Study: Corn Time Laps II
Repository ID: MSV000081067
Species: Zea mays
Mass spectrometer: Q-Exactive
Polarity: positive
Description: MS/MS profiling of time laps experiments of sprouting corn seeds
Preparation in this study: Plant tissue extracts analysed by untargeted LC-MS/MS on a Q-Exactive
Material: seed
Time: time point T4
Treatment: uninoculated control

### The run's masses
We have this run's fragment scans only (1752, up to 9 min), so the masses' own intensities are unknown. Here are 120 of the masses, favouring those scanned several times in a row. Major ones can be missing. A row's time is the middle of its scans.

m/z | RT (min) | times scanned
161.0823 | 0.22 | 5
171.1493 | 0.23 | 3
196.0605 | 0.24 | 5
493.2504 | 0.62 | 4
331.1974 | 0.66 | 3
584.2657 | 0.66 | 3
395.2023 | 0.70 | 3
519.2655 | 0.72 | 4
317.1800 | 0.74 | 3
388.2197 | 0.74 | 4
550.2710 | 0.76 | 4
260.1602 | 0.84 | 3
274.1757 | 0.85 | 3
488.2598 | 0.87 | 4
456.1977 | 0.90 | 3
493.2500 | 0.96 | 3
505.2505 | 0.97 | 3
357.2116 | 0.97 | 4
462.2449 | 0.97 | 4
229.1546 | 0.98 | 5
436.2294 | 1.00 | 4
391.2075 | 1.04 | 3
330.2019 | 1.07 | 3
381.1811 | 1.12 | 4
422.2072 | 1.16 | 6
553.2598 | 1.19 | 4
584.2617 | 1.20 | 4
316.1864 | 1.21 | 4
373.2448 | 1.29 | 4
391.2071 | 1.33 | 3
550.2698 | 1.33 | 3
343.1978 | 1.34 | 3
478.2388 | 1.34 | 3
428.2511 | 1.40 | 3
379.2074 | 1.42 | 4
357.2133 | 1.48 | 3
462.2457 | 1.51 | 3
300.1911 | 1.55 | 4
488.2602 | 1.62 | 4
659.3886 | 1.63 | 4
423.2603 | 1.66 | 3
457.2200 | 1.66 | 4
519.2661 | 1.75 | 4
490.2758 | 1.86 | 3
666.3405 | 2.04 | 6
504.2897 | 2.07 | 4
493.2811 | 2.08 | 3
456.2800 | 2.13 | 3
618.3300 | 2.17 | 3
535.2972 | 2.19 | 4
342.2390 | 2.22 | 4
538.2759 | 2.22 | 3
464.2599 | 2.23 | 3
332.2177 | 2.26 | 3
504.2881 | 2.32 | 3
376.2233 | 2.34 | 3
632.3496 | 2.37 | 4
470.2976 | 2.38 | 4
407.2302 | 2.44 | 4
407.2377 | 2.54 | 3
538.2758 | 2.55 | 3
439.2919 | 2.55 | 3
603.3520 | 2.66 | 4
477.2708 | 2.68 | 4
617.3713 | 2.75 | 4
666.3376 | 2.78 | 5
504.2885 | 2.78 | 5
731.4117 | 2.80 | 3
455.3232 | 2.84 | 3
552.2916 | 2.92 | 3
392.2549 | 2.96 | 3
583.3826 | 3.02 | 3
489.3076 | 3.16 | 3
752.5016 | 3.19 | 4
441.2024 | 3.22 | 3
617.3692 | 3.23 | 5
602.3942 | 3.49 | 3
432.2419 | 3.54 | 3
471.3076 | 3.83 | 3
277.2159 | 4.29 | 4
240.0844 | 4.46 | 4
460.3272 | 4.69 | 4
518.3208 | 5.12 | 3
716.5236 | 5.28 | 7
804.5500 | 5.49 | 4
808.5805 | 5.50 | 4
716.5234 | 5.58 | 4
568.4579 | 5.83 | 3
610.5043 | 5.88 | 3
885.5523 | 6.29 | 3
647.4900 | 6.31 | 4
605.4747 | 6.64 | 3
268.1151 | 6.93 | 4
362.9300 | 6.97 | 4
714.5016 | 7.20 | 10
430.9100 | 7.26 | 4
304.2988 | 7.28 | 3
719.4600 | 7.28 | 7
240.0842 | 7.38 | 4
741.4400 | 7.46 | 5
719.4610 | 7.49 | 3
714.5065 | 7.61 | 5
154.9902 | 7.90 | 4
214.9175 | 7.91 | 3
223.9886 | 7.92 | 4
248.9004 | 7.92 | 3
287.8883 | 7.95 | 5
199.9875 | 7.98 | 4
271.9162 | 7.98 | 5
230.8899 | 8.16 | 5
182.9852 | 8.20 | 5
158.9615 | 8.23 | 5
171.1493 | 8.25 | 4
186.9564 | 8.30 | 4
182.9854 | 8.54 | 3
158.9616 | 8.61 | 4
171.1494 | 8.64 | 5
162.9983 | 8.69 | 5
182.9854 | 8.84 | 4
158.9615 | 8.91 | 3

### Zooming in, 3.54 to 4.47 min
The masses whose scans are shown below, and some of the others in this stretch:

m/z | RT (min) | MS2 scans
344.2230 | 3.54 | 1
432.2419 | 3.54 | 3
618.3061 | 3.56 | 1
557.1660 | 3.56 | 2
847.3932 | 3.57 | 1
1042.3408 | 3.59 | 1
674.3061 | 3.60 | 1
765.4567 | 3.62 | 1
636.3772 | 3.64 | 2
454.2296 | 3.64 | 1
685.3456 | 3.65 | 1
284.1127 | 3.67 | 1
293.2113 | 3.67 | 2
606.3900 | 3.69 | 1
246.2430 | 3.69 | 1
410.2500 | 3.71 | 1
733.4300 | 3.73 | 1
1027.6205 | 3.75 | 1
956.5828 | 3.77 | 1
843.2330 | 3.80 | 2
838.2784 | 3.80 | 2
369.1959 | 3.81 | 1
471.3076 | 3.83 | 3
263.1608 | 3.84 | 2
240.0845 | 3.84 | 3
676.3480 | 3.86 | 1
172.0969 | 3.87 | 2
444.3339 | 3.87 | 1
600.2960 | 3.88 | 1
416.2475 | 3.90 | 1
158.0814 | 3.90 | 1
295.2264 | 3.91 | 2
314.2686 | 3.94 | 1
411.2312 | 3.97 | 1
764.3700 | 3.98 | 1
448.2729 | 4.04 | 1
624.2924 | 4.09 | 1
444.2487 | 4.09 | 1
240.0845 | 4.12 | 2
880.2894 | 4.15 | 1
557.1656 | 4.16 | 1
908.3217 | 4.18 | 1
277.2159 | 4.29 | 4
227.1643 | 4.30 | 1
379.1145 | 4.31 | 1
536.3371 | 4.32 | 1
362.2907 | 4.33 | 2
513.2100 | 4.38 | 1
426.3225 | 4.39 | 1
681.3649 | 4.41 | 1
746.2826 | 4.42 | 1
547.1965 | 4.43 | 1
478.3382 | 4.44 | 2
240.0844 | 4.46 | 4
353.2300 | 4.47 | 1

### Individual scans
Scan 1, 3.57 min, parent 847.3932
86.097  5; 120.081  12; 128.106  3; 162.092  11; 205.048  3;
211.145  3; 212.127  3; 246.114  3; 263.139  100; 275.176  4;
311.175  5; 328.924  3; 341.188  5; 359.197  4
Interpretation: Low-mass fragments fit 120.081 C8H10N+, 86.097 C5H12N+.

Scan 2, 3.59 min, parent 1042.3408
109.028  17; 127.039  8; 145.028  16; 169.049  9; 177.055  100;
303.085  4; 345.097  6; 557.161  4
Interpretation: Likely formula C46H56O26 ([M+NH4]+, ion C46H60NO26+). (p = 0.83). Class: Carboxylic acids and derivatives.
Peak assignments:
- 345.097 C18H17O7+
- 303.085 C16H15O6+
- 177.055 C10H9O3+
- 169.049 C8H9O4+
- 145.028 C9H5O2+
- 127.039 C6H7O3+
- 109.028 C6H5O2+

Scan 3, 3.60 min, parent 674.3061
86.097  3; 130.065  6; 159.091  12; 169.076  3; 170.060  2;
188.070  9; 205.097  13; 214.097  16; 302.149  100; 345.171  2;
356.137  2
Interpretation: Ion formula probably C38H40N7O5+. (p = 0.83).
Peak assignments:
- 302.149 C16H20N3O3+
- 214.097 C12H12N3O+
- 205.097 C11H13N2O2+
- 188.070 C11H10NO2+
- 159.091 C10H11N2+
- 130.065 C9H8N+

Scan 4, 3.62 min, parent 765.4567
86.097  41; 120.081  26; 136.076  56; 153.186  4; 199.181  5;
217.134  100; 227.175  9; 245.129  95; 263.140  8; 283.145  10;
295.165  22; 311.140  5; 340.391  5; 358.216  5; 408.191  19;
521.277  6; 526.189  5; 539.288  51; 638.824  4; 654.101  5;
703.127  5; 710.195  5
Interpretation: Ion formula probably C41H61N6O8+. (p = 0.66).
Peak assignments:
- 539.288 C29H39N4O6+
- 521.277 C29H37N4O5+
- 408.191 C23H26N3O4+
- 358.216 C25H28NO+
- 311.140 C18H19N2O3+
- 283.145 C17H19N2O2+
- 263.140 C14H19N2O3+
- 245.129 C14H17N2O2+
- 227.175 C12H23N2O2+
- 217.134 C13H17N2O+
- 199.181 C11H23N2O+
- 136.076 C8H10NO+
- 120.081 C8H10N+
- 86.097 C5H12N+

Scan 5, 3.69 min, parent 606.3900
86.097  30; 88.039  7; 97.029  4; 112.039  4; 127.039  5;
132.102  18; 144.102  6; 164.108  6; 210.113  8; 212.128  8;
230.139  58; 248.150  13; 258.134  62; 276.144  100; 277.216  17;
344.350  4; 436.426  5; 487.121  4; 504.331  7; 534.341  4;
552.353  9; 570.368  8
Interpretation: Low-mass fragments fit 164.108 C10H14NO+, 144.102 C7H14NO2+, 88.039 C3H6NO2+, 86.097 C5H12N+.

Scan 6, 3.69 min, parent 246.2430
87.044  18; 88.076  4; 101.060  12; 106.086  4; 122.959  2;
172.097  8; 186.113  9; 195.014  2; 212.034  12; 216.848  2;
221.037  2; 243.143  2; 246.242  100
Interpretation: The ion is C14H32NO2+.

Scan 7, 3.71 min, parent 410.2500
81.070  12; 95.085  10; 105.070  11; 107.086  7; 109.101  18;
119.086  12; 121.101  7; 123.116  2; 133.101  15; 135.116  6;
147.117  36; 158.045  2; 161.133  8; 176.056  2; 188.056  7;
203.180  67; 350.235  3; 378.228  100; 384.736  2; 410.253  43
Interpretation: Low-mass fragments fit 161.133 C12H17+, 147.117 C11H15+, 135.116 C10H15+, 133.101 C10H13+, 121.101 C9H13+, 119.086 C9H11+, 109.101 C8H13+, 107.086 C8H11+, 105.070 C8H9+, 95.085 C7H11+, 81.070 C6H9+.

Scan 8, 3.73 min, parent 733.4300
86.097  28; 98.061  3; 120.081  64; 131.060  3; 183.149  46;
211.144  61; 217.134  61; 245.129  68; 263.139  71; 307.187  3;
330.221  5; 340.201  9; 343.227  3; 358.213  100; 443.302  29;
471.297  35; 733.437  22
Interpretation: Likely formula C40H56N6O7 ([M+H]+, ion C40H57N6O7+). (p = 0.72).
Peak assignments:
- 733.437 precursor
- 471.297 C26H39N4O4+
- 358.213 C20H28N3O3+
- 340.201 C20H26N3O2+
- 330.221 C24H28N+
- 263.139 C14H19N2O3+
- 245.129 C14H17N2O2+
- 217.134 C13H17N2O+
- 211.144 C11H19N2O2+
- 183.149 C10H19N2O+
- 120.081 C8H10N+
- 86.097 C5H12N+

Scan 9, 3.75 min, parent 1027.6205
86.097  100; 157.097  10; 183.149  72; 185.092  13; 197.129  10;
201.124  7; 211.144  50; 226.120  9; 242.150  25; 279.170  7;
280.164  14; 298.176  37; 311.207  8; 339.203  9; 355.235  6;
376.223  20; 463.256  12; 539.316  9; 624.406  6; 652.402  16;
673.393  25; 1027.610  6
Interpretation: Ion formula probably C51H83N10O12+. (p = 0.63).
Peak assignments:
- 1027.610 precursor
- 298.176 C14H24N3O4+
- 279.170 C15H23N2O3+
- 242.150 C11H20N3O3+
- 226.120 C10H16N3O3+
- 211.144 C11H19N2O2+
- 201.124 C9H17N2O3+
- 197.129 C10H17N2O2+
- 185.092 C8H13N2O3+
- 183.149 C10H19N2O+
- 157.097 C7H13N2O2+
- 86.097 C5H12N+

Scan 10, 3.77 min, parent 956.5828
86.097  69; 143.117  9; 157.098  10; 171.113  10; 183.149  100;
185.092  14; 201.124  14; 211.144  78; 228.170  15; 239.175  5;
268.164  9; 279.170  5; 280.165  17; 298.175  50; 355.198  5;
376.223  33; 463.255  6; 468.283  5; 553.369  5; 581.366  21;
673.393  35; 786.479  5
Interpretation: Ion formula probably C48H78N9O11+. (p = 0.51).
Peak assignments:
- 279.170 C15H23N2O3+
- 239.175 C13H23N2O2+
- 228.170 C11H22N3O2+
- 211.144 C11H19N2O2+
- 201.124 C9H17N2O3+
- 185.092 C8H13N2O3+
- 183.149 C10H19N2O+
- 171.113 C8H15N2O2+
- 157.098 C7H13N2O2+
- 143.117 C7H15N2O+
- 86.097 C5H12N+

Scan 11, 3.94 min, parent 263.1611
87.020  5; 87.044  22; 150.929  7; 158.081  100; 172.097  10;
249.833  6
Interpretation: Ion formula probably C11H23N2O5+. (p = 0.80).
Possible structures (probability):
- NCCOCCOCCNC(=O)CCCC(=O)O as [M+H]+ 0.06
- 2-(butanoylamino)-5-ethoxy-5-oxopentanoic acid, CCCC(=O)NC(CCC(=O)OCC)C(=O)O as [M+NH4]+ 0.06
- other 0.88
Peak assignments:
- 172.097 C8H14NO3+ (C3H9NO2 lost)
- 158.081 C7H12NO3+
- 87.044 C4H7O2+
- 87.020 C2H3N2O2+

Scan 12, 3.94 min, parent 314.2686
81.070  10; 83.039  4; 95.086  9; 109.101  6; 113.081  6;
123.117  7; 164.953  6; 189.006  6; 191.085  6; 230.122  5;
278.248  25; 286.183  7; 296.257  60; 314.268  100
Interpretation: Likely formula C18H35NO3 ([M+H]+, ion C18H36NO3+). (p = 0.83).
Possible structures for C18H35NO3 [M+H]+ (probability):
- Prosopinine, CCC(=O)CCCCCCCCCC1CCC(O)C(CO)N1 0.10
- CC1NC(CCCCCCCCCCCC(=O)O)CCC1O 0.06
- other 0.84
Peak assignments:
- 314.268 precursor
- 296.257 C18H34NO2+ (H2O lost)
- 278.248 C18H32NO+ (2 H2O lost)
- 123.117 C9H15+
- 109.101 C8H13+
- 95.086 C7H11+
- 81.070 C6H9+

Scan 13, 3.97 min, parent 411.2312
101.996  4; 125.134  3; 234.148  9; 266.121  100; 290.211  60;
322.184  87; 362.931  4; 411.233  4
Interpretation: Formula candidates: C21H35N2O4S+, score 0.26.

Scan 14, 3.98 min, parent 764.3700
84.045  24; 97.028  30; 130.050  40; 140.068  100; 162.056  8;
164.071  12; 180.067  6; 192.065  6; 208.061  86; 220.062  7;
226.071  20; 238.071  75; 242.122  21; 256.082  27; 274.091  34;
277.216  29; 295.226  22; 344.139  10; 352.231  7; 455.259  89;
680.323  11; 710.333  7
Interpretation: Low-mass fragments fit 130.050 C5H8NO3+, 84.045 C4H6NO+.

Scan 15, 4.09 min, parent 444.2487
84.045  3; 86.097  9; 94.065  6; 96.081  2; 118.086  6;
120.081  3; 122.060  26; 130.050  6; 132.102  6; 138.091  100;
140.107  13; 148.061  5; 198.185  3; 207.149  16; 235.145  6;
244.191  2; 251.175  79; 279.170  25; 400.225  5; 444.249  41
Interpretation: Low-mass fragments fit 130.050 C5H8NO3+, 118.086 C5H12NO2+, 94.065 C6H8N+, 86.097 C5H12N+. Formula candidates: C24H34N3O5+, score 0.29.

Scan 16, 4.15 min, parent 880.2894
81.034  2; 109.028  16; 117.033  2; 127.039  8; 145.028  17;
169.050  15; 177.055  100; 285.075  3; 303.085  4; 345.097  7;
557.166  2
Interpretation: Tentatively COc1cc(C=CC(=O)OCC2OC(COC(C)=O)(OC3OC(COC(C)=O)C(O)C(OC(C)=O)C3OC(C)=O)C(OC(=O)C=Cc3ccc(O)c(OC)c3)C2O)ccc1O or a related isomer (C40H46O21, [M+NH4]+). (p = 0.53). Class: Carboxylic acids and derivatives.
Peak assignments:
- 345.097 C18H17O7+
- 303.085 C16H15O6+
- 177.055 C10H9O3+
- 169.050 C8H9O4+
- 145.028 C9H5O2+
- 127.039 C6H7O3+
- 109.028 C6H5O2+

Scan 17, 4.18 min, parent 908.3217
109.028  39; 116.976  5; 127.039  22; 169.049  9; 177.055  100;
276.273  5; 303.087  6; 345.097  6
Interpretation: Likely formula C42H50O21 ([M+NH4]+, ion C42H54NO21+). (p = 0.90). Class: Carboxylic acids and derivatives.
Peak assignments:
- 345.097 C18H17O7+
- 303.087 C16H15O6+
- 177.055 C10H9O3+
- 169.049 C8H9O4+
- 127.039 C6H7O3+
- 109.028 C6H5O2+

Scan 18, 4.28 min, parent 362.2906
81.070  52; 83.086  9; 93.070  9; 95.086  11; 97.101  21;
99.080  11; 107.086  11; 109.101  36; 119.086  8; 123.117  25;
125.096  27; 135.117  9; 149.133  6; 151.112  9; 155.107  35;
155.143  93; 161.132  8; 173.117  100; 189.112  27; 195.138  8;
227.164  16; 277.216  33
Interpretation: Tentatively the lipid FA 19:1;O3 (C19H36O5, [M+NH4]+). (p = 0.69).
Peak assignments:
- 277.216 C18H29O2+
- 195.138 C12H19O2+
- 189.112 C9H17O4+
- 173.117 C9H17O3+
- 161.132 C12H17+
- 155.143 C10H19O+
- 155.107 C9H15O2+
- 151.112 C10H15O+
- 149.133 C11H17+
- 135.117 C10H15+
- 125.096 C8H13O+
- 123.117 C9H15+
- 119.086 C9H11+
- 109.101 C8H13+
- 107.086 C8H11+
- 99.080 C6H11O+
- 97.101 C7H13+
- 95.086 C7H11+
- 93.070 C7H9+
- 83.086 C6H11+
- 81.070 C6H9+

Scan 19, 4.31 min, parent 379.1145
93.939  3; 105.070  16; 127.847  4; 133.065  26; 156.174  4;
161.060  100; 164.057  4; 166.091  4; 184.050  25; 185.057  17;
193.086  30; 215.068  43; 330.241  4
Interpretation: Ion formula probably C20H20NaO6+. (p = 0.79).
Peak assignments:
- 215.068 C11H12NaO3+
- 193.086 C11H13O3+
- 185.057 C10H10NaO2+
- 184.050 C10H9NaO2+•
- 161.060 C10H9O2+
- 133.065 C9H9O+
- 105.070 C8H9+

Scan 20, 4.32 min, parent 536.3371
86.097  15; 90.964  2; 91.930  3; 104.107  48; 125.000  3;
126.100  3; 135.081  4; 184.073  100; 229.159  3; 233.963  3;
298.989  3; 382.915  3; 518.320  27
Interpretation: Tentatively the lipid LPC 18:2;O (C26H50NO8P, [M+H]+). (p = 0.94).
Peak assignments:
- 184.073 C5H15NO4P+
- 135.081 C9H11O+
- 104.107 C5H14NO+
- 86.097 C5H12N+

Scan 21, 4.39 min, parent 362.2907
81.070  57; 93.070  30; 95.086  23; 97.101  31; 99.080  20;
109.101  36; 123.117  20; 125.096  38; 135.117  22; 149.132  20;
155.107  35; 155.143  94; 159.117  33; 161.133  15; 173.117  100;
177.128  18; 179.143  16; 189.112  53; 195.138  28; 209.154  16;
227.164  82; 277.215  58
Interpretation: Tentatively the lipid FA 19:1;O3 (C19H36O5, [M+NH4]+). (p = 0.69).
Peak assignments:
- 277.215 C18H29O2+
- 195.138 C12H19O2+
- 189.112 C9H17O4+
- 179.143 C12H19O+
- 177.128 C12H17O+
- 173.117 C9H17O3+
- 161.133 C12H17+
- 159.117 C12H15+
- 155.143 C10H19O+
- 155.107 C9H15O2+
- 149.132 C11H17+
- 135.117 C10H15+
- 125.096 C8H13O+
- 123.117 C9H15+
- 109.101 C8H13+
- 99.080 C6H11O+
- 97.101 C7H13+
- 95.086 C7H11+
- 93.070 C7H9+
- 81.070 C6H9+

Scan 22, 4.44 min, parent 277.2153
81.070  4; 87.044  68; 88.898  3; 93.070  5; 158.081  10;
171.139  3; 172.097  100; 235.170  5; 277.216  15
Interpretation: Ion formula probably C18H29O2+. This scan alone may not settle the call. Some main peaks are unassigned, so the spectrum may be mixed.

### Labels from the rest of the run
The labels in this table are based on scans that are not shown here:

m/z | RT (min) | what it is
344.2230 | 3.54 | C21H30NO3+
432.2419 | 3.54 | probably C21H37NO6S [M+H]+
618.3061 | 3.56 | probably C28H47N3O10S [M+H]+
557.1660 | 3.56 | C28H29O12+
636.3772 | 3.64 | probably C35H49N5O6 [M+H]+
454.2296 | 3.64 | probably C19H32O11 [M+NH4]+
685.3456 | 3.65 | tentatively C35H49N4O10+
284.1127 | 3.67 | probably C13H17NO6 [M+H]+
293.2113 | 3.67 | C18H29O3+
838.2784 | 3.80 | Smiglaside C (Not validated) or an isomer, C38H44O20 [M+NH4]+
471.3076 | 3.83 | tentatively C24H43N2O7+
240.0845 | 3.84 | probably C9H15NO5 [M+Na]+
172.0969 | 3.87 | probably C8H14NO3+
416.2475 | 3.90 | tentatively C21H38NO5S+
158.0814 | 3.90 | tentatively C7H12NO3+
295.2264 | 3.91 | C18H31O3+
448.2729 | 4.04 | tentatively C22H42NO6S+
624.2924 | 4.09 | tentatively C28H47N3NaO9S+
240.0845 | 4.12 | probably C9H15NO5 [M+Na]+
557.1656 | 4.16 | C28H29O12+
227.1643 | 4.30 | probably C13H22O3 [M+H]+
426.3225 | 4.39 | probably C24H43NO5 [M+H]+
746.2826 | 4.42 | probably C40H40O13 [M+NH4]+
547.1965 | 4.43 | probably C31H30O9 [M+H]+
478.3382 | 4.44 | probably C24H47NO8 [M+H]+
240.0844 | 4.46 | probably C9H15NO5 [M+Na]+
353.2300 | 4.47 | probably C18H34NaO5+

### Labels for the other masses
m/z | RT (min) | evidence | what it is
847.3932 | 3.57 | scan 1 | unknown
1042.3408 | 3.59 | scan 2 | probably C46H56O26 [M+NH4]+
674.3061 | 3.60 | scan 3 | tentatively C38H40N7O5+
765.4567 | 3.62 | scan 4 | tentatively C41H61N6O8+
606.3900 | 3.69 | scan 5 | unknown
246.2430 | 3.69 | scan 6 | probably C14H32NO2+
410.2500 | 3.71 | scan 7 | unknown
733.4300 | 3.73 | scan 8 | probably C40H56N6O7 [M+H]+
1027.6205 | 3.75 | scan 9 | tentatively C51H83N10O12+
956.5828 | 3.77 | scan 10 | tentatively C48H78N9O11+
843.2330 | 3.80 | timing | probably [M+Na]+ of the molecule that gives 838.2784 (Smiglaside C (Not validated) or an isomer)
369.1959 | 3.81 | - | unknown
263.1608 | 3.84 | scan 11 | tentatively C11H23N2O5+
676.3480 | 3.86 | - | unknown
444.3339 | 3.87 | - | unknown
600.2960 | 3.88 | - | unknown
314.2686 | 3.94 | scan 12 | probably C18H35NO3 [M+H]+
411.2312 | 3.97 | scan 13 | unknown
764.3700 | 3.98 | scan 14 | unknown
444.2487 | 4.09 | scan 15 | unknown
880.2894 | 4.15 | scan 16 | tentatively COc1cc(C=CC(=O)OCC2OC(COC(C)=O)(OC3OC(COC(C)=O)C(O)C(OC(C)=O)C3OC(C)=O)C(OC(=O)C=Cc3ccc(O)c(OC)c3)C2O)ccc1O or an isomer, C40H46O21 [M+NH4]+
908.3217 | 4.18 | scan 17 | probably C42H50O21 [M+NH4]+
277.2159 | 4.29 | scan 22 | tentatively C18H29O2+ (the spectrum may be mixed)
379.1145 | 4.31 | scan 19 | tentatively C20H20NaO6+
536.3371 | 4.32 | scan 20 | tentatively LPC 18:2;O, C26H50NO8P [M+H]+
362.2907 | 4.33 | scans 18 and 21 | tentatively FA 19:1;O3, C19H36O5 [M+NH4]+
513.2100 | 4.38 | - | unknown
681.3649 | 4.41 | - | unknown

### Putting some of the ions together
- At 3.80 min, 2 masses probably come from one molecule, Smiglaside C (Not validated) or an isomer (C38H44O20): 838.2784 [M+NH4]+ and 843.2330 [M+Na]+.